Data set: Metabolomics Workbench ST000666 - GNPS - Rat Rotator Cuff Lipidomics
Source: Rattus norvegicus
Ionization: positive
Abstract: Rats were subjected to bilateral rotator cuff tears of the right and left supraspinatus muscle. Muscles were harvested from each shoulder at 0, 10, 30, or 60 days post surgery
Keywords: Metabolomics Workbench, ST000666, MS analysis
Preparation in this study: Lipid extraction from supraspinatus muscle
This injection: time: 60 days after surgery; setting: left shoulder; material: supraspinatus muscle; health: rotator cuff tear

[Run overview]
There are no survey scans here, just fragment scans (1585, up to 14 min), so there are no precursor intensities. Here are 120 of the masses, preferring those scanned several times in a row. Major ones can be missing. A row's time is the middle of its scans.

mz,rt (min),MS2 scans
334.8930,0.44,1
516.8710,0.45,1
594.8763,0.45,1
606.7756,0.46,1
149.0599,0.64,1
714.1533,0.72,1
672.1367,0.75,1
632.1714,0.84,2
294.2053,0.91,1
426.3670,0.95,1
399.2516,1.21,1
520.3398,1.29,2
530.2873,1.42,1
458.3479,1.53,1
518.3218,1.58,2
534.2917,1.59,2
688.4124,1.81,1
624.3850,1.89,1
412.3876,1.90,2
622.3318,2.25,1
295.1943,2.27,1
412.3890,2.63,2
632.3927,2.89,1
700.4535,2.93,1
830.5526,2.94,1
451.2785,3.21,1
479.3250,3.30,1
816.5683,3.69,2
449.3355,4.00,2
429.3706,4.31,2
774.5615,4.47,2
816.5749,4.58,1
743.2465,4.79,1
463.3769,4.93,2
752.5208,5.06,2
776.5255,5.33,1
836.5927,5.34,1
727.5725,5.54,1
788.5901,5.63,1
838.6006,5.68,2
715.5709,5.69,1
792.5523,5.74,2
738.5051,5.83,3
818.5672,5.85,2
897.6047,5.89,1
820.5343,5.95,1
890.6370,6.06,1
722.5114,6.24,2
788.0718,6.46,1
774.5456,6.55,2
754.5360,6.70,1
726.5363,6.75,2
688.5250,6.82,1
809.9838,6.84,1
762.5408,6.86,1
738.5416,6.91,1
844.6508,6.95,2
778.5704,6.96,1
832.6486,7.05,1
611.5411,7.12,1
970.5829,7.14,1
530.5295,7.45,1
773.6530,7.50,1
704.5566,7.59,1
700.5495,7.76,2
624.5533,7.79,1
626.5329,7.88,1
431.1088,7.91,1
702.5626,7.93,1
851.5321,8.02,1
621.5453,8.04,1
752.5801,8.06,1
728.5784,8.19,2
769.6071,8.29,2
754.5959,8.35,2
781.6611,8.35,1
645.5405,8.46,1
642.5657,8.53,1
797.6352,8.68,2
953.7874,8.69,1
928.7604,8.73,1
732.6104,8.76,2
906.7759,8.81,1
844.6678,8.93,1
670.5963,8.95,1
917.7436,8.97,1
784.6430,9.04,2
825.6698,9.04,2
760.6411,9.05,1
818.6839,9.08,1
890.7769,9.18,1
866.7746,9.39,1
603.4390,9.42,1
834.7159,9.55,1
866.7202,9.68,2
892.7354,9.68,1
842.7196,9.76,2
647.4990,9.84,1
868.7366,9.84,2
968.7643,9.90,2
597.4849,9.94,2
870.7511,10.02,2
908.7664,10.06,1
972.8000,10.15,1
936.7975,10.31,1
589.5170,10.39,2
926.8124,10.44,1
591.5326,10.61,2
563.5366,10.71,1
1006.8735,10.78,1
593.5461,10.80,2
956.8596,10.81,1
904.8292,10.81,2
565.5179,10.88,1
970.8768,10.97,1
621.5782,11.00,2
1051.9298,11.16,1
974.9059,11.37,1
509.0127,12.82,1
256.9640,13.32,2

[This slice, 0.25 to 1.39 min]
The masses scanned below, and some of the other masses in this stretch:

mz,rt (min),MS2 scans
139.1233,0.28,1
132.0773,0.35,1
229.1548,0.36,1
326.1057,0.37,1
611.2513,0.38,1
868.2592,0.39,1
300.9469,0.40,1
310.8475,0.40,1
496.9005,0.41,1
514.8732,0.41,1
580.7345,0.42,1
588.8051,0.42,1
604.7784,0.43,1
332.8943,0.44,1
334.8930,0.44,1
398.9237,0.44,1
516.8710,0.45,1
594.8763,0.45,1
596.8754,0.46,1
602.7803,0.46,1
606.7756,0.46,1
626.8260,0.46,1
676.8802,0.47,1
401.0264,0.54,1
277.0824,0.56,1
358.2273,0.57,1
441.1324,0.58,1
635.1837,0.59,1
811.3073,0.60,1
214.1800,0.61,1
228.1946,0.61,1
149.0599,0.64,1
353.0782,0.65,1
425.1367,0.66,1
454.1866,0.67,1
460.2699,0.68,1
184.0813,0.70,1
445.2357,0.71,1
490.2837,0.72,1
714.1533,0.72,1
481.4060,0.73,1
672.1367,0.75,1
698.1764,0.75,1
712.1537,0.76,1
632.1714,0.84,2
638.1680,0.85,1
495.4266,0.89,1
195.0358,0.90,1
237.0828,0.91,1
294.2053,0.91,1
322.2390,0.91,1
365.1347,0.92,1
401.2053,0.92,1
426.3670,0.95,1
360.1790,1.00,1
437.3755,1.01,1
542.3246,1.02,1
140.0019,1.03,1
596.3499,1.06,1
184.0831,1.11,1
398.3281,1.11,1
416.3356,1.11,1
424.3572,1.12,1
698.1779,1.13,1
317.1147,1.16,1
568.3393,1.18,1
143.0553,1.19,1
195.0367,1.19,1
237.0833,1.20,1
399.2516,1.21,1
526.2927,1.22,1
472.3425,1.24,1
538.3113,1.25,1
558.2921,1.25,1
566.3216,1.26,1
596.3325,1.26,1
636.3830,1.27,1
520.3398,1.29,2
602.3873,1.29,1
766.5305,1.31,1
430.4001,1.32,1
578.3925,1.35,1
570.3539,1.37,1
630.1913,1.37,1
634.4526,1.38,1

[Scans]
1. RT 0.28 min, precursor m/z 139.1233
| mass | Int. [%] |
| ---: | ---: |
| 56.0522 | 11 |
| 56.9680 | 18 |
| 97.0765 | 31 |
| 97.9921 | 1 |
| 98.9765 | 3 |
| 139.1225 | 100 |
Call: Ion formula probably C8H15N2+. The call may need more than this one scan.

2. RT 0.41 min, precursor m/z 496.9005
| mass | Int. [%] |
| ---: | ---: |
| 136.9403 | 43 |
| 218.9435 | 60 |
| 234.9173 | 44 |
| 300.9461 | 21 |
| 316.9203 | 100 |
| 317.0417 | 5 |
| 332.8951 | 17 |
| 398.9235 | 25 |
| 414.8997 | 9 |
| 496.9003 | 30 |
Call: Reads as inorganic or metal-containing ion. Estimated probability 0.80.

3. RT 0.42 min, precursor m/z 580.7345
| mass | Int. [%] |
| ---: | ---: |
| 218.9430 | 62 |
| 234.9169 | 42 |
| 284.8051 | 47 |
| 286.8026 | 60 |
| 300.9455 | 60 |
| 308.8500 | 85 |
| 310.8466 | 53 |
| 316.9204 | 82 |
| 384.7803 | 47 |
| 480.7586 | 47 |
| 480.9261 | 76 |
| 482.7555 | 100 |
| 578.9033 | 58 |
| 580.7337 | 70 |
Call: Reads as inorganic or metal-containing ion. Estimated probability 0.80.

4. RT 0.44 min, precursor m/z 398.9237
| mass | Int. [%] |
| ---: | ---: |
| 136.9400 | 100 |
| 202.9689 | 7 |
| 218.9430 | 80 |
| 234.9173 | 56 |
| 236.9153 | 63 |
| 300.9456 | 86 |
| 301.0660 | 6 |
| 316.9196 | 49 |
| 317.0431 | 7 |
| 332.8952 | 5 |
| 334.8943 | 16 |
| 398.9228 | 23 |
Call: Reads as inorganic or metal-containing ion. Estimated probability 0.80.

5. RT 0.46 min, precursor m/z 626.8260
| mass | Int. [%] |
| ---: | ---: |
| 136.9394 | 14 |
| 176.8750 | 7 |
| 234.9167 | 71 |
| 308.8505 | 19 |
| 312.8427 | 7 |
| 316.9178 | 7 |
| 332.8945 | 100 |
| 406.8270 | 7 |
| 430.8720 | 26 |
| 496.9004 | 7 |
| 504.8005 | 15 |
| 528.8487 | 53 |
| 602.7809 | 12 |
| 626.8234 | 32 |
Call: Reads as inorganic or metal-containing ion. Estimated probability 0.80.

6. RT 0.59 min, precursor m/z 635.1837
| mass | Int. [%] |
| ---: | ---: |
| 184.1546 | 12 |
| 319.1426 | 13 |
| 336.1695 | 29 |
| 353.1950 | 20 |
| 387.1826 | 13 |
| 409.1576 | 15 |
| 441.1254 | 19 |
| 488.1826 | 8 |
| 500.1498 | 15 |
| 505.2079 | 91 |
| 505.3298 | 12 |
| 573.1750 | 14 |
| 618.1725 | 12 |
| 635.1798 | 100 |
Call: Formula only (level 4): ion C26H26F3N8O8+; adduct uncertain.
Annotated peaks:
m/z 635.1798 C26H26F3N8O8+ precursor
m/z 573.1750 C25H25F2N7O7+•
m/z 184.1546 C8H18N5+

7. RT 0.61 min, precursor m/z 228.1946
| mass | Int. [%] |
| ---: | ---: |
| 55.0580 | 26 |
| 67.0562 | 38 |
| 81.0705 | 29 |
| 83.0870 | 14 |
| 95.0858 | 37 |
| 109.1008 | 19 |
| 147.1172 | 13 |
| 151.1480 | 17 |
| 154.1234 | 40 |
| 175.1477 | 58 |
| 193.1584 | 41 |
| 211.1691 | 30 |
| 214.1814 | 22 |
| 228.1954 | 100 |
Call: The ion is C13H26NO2+. Estimated probability 1.00.
Annotated peaks:
m/z 228.1954 C13H26NO2+ precursor
m/z 214.1814 C12H24NO2+ loss of CH2
m/z 211.1691 C13H23O2+ loss of NH3
m/z 193.1584 C13H21O+ loss of H2O + NH3
m/z 175.1477 C13H19+ loss of 2 H2O + NH3
m/z 154.1234 C9H16NO+ loss of C4H10O
m/z 151.1480 C11H19+ loss of C2H7NO2
m/z 147.1172 C11H15+
m/z 109.1008 C8H13+ loss of C5H13NO2
m/z 95.0858 C7H11+ loss of C6H15NO2
m/z 81.0705 C6H9+ loss of C7H17NO2

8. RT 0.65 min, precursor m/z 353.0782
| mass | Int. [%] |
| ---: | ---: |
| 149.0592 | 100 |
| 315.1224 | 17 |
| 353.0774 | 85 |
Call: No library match. Formula candidates: C23H13O4+ 0.16.

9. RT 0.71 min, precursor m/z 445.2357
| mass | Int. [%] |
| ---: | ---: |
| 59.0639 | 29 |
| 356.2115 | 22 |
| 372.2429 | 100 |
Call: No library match. Formula candidates: C25H34KN4O+ 0.79. The first would be C25H34N4O as [M+K]+.

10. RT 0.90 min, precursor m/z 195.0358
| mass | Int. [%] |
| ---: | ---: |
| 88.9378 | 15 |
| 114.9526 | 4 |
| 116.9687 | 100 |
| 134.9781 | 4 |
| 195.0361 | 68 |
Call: Reads as inorganic or metal-containing ion. Estimated probability 0.80.

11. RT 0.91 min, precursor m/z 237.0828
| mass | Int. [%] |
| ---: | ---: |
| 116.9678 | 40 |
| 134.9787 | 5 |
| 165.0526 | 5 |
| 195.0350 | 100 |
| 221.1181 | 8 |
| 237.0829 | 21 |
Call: Reads as inorganic or metal-containing ion. Estimated probability 0.93.

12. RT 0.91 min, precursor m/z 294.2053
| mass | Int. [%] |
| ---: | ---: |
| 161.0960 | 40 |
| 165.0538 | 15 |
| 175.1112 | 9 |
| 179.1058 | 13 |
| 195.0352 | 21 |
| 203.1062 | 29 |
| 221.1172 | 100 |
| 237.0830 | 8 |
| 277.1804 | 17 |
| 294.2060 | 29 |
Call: The ion is C17H28NO3+. Estimated probability 1.00.
Annotated peaks:
m/z 294.2060 C17H28NO3+ precursor
m/z 277.1804 C17H25O3+ loss of NH3
m/z 221.1172 C13H17O3+ loss of C4H11N
m/z 179.1058 C11H15O2+ loss of C6H13NO
m/z 175.1112 C12H15O+ loss of C5H13NO2
m/z 165.0538 C9H9O3+ loss of C8H19N
m/z 161.0960 C11H13O+ loss of C6H15NO2

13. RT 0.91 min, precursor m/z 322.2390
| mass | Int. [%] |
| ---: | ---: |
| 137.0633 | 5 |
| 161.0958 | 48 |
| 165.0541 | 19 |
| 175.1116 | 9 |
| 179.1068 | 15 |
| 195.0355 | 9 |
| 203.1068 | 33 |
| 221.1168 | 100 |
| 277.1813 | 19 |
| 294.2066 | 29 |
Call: The ion is C19H32NO3+. Estimated probability 0.99.
Annotated peaks:
m/z 294.2066 C17H28NO3+ loss of C2H4
m/z 277.1813 C17H25O3+ loss of C2H7N
m/z 221.1168 C13H17O3+ loss of C6H15N
m/z 179.1068 C11H15O2+ loss of C8H17NO
m/z 175.1116 C12H15O+ loss of C7H17NO2
m/z 165.0541 C9H9O3+ loss of C10H23N
m/z 161.0958 C11H13O+ loss of C8H19NO2

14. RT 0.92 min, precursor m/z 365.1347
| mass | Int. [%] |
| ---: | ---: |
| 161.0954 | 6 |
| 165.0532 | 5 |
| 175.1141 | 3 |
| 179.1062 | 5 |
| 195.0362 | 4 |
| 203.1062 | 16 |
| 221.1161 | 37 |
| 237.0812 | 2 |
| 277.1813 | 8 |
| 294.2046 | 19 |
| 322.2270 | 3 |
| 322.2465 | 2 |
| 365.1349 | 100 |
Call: Ion formula probably C20H22NaO5+. This ion alone may not settle the call.

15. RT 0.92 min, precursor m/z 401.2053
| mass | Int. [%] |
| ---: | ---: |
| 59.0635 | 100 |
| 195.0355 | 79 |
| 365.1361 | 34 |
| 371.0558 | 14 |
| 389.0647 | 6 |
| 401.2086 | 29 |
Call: The ion is C22H29N2O5+. This ion alone may not settle the call. Much of the strong signal is not assigned to this ion.

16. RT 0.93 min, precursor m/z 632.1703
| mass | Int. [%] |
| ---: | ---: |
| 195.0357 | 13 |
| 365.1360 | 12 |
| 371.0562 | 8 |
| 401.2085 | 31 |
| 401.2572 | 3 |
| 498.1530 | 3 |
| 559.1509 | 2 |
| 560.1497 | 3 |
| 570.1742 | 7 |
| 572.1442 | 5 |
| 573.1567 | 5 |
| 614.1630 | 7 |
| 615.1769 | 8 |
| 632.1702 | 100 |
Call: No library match. Formula candidates: C30H36BrFN3O6+ 0.50. Losses from the precursor: H2O to 614.1630.

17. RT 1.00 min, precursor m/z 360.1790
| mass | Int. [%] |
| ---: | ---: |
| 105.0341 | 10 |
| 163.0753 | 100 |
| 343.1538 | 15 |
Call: [M+NH4]+ of C20H22O5; a weak lead is Di(propylene glycol) dibenzoate, CC(COCC(C)OC(=O)c1ccccc1)OC(=O)c1ccccc1 or something close to it. Estimated probability 0.64.
Annotated peaks:
m/z 343.1538 C20H23O5+ loss of NH3
m/z 163.0753 C10H11O2+ loss of C10H15NO3
m/z 105.0341 C7H5O+
Ranked candidates for C20H22O5 [M+NH4]+:
Di(propylene glycol) dibenzoate, CC(COCC(C)OC(=O)c1ccccc1)OC(=O)c1ccccc1 0.29
2-(2-benzoyloxypropoxy)propyl benzoate, CC(COC(=O)c1ccccc1)OCC(C)OC(=O)c1ccccc1 0.10
2-(1-benzoyloxypropan-2-yloxy)propyl benzoate, CC(COC(=O)c1ccccc1)OC(C)COC(=O)c1ccccc1 0.08
3-(3-benzoyloxypropoxy)propyl benzoate, O=C(OCCCOCCCOC(=O)c1ccccc1)c1ccccc1 0.07
none of these 0.46

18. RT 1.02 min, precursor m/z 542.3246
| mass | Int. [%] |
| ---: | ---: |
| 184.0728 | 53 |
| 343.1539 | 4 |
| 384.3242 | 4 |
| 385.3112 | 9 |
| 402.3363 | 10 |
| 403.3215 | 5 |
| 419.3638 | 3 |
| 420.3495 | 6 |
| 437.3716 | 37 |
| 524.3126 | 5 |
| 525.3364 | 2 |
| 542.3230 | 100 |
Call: Level 3: LPC 20:5 | C28H48NO7P | [M+H]+.
Annotated peaks:
m/z 542.3230 C28H49NO7P+ precursor
m/z 524.3126 C28H47NO6P+ loss of H2O
m/z 420.3495 C26H46NO3+ loss of C2H3O4P
m/z 403.3215 C26H43O3+ loss of C2H6NO4P
m/z 402.3363 C26H44NO2+ loss of C2H5O5P
m/z 385.3112 C26H41O2+ loss of C2H8NO5P
m/z 184.0728 C5H15NO4P+

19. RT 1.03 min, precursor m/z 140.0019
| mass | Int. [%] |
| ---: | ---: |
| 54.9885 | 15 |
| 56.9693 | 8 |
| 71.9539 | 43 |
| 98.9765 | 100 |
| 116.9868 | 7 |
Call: Reads as inorganic or metal-containing ion. Estimated probability 0.80.

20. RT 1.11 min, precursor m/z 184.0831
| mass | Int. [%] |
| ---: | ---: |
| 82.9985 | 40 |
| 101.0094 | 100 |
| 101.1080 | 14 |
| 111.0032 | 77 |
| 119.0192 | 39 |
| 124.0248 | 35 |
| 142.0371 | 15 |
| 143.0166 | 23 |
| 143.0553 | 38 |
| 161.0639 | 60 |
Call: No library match. Formula: undetermined. Losses from the precursor: C3H6 to 142.0371.

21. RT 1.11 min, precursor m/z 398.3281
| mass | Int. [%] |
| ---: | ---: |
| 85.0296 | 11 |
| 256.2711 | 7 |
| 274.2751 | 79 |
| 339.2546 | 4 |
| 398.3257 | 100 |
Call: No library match. Formula candidates: C23H44NO4+ 0.36. Low-mass fragments fit 85.0296 C4H5O2+.

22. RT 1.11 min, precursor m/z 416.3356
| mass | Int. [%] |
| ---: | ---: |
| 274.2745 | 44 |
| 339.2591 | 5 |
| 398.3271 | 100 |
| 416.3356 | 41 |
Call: Tentatively the lipid CAR 16:0;O (C23H45NO5, [M+H]+). Estimated probability 0.50.
Annotated peaks:
m/z 416.3356 C23H46NO5+ precursor
m/z 398.3271 C23H44NO4+ loss of H2O
m/z 274.2745 C16H36NO2+ loss of C7H10O3

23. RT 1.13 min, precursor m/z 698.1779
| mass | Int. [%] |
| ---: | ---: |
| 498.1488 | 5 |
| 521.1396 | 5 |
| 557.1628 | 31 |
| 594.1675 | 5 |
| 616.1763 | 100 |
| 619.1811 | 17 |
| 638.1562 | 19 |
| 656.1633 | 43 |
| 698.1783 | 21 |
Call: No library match. Formula: undetermined. Losses from the precursor: C2H4O2 to 638.1562, C2H8NO4P to 557.1628.

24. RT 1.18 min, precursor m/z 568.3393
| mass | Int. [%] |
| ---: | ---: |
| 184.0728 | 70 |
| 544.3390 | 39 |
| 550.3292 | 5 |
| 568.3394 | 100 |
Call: Tentatively the lipid LPC 22:6 (C30H50NO7P, [M+H]+). Estimated probability 0.52.
Annotated peaks:
m/z 568.3394 C30H51NO7P+ precursor
m/z 550.3292 C30H49NO6P+ loss of H2O
m/z 184.0728 C5H15NO4P+

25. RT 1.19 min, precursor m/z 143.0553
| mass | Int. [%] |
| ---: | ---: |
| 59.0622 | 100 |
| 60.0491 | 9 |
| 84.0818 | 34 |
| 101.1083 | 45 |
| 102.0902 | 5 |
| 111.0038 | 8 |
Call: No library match. Formula: undetermined.

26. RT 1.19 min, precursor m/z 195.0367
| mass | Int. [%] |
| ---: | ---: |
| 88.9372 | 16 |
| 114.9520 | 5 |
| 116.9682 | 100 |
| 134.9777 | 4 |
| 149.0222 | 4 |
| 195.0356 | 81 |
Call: Reads as inorganic or metal-containing ion. Estimated probability 0.80.

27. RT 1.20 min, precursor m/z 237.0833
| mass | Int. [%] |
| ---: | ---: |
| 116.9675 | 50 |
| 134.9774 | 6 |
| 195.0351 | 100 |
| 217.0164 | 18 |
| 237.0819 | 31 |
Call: Reads as inorganic or metal-containing ion. Estimated probability 0.93.

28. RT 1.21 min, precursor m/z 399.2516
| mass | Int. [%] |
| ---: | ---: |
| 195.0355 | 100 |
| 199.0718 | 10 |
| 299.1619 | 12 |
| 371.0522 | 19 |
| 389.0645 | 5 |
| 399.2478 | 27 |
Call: Ion formula probably C18H40O7P+. A better scan would help confirm this.

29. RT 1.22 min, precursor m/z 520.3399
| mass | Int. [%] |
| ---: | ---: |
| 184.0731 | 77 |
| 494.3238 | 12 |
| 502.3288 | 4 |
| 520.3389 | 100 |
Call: Likely the lipid LPC 18:2 (C26H50NO7P, [M+H]+). Estimated probability 0.72.
Annotated peaks:
m/z 520.3389 C26H51NO7P+ precursor
m/z 502.3288 C26H49NO6P+ loss of H2O
m/z 494.3238 C24H49NO7P+ loss of C2H2
m/z 184.0731 C5H15NO4P+

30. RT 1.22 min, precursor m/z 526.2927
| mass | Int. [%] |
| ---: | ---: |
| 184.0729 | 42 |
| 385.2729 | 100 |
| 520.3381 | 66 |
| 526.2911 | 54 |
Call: The ion is C27H45NO7P+. Estimated probability 1.00.
Annotated peaks:
m/z 526.2911 C27H45NO7P+ precursor
m/z 385.2729 C25H37O3+ loss of C2H8NO4P
m/z 184.0729 C5H15NO4P+

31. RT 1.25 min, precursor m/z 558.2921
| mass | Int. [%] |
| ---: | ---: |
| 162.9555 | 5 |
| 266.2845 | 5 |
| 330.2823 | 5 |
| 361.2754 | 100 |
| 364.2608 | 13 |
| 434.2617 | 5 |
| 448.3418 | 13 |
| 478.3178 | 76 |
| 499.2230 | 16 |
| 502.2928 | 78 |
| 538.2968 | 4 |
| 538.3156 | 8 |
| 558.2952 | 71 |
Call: Appears at about the same time as scan 29, and together they fit one molecule, C26H50NO7P, as [M+H]+ there and [M+K]+ here. The ion is then C26H50KNO7P+.

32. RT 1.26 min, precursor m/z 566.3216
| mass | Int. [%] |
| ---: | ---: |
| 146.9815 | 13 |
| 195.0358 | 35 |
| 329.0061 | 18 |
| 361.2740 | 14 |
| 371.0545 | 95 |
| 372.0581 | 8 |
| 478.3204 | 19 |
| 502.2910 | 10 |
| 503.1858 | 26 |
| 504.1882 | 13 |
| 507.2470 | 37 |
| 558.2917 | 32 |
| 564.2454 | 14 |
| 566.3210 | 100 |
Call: The ion is C28H50NNaO7P+. A better scan would help confirm this.

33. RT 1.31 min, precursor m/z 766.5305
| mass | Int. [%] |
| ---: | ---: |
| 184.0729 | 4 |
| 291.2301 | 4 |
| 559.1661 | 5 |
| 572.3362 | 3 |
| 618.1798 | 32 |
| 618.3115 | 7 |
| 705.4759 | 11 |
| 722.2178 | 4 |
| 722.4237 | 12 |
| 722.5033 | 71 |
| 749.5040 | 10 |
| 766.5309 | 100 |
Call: Ion formula probably C39H76NO13+. A better scan would help confirm this. Estimated probability 0.69.
Annotated peaks:
m/z 766.5309 C39H76NO13+ precursor
m/z 749.5040 C39H73O13+ loss of NH3
m/z 722.5033 C37H72NO12+ loss of C2H4O
m/z 705.4759 C37H69O12+ loss of C2H7NO
m/z 291.2301 C19H31O2+

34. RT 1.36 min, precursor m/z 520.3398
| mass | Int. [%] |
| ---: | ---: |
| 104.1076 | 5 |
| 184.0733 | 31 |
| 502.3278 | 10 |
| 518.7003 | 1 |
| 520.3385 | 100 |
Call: lysophosphatidylcholine; LPC 18:2; C26H50NO7P; [M+H]+.
Annotated peaks:
m/z 520.3385 C26H51NO7P+ precursor
m/z 502.3278 C26H49NO6P+ loss of H2O
m/z 184.0733 C5H15NO4P+
m/z 104.1076 C5H14NO+

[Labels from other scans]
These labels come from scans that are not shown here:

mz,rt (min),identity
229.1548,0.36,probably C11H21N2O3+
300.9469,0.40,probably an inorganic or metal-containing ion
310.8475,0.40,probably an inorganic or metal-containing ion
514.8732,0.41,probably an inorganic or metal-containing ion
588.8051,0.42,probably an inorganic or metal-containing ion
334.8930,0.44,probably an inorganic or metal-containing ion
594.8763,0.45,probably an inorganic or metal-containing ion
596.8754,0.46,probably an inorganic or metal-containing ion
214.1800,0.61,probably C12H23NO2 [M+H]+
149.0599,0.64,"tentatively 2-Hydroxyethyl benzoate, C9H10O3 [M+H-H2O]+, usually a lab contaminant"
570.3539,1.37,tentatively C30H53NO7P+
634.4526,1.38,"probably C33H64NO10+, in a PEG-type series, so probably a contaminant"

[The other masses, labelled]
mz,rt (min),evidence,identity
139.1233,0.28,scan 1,tentatively C8H15N2+
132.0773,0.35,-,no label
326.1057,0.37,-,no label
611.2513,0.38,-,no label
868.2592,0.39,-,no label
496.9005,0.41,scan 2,probably an inorganic or metal-containing ion
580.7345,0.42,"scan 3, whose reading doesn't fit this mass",no label
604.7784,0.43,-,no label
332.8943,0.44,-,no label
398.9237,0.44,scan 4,probably an inorganic or metal-containing ion
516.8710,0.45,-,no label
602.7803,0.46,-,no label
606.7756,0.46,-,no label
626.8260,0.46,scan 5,probably an inorganic or metal-containing ion
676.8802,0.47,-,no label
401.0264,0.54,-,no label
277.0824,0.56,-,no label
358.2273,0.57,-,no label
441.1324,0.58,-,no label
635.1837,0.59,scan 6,C26H26F3N8O8+
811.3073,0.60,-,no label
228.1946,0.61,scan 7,C13H26NO2+
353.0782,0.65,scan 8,no label
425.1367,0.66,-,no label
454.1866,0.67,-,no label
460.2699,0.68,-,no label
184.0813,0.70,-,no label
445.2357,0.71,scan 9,no label
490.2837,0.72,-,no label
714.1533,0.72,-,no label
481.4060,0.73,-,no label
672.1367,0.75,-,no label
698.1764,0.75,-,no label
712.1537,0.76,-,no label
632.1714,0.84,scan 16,no label
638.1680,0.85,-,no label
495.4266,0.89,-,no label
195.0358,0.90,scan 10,probably an inorganic or metal-containing ion
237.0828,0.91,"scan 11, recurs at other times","probably an inorganic or metal-containing ion (perhaps background, or a peak's tail)"
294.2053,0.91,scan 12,C17H28NO3+
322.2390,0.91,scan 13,C19H32NO3+
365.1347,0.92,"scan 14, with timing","probably [M+Na]+ of the molecule that gives 360.1790 (tentatively Di(propylene glycol) dibenzoate or an isomer), usually a lab contaminant"
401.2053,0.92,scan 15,probably C22H29N2O5+ (the spectrum may be mixed)
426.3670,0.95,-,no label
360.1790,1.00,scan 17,"tentatively Di(propylene glycol) dibenzoate or an isomer, C20H22O5 [M+NH4]+, usually a lab contaminant"
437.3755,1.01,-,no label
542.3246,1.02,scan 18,"LPC 20:5, C28H48NO7P [M+H]+"
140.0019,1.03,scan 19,probably an inorganic or metal-containing ion
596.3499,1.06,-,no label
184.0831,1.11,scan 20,no label
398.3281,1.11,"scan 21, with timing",probably [M+H-H2O]+ of the molecule that gives 416.3356 (tentatively CAR 16:0;O)
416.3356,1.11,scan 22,"tentatively CAR 16:0;O, C23H45NO5 [M+H]+"
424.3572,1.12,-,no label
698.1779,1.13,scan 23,no label
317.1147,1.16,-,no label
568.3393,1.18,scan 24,"tentatively LPC 22:6, C30H50NO7P [M+H]+"
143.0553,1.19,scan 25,no label
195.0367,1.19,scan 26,probably an inorganic or metal-containing ion
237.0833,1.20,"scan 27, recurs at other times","probably an inorganic or metal-containing ion (perhaps background, or a peak's tail)"
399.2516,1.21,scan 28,tentatively C18H40O7P+
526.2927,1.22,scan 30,C27H45NO7P+
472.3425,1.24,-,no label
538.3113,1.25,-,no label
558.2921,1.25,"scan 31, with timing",probably [M+K]+ of the molecule that gives 520.3398 (likely LPC 18:2)
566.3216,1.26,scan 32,probably C28H50NNaO7P+
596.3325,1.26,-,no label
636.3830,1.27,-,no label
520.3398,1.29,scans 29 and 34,"likely LPC 18:2, C26H50NO7P [M+H]+"
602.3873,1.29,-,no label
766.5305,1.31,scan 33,"tentatively C39H76NO13+, in a PEG-type series, so probably a contaminant"
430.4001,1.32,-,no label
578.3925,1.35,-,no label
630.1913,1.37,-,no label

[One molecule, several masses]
- At 1.00 min, 2 masses probably come from one molecule, tentatively Di(propylene glycol) dibenzoate or an isomer (C20H22O5), usually a lab contaminant: 360.1790 [M+NH4]+ and 365.1347 [M+Na]+.
- At 1.11 min, 2 masses probably come from one molecule, tentatively CAR 16:0;O (C23H45NO5): 416.3356 [M+H]+ and 398.3281 [M+H-H2O]+.
- At 1.29 min, 2 masses probably come from one molecule, likely LPC 18:2 (C26H50NO7P): 520.3398 [M+H]+ and 558.2921 [M+K]+.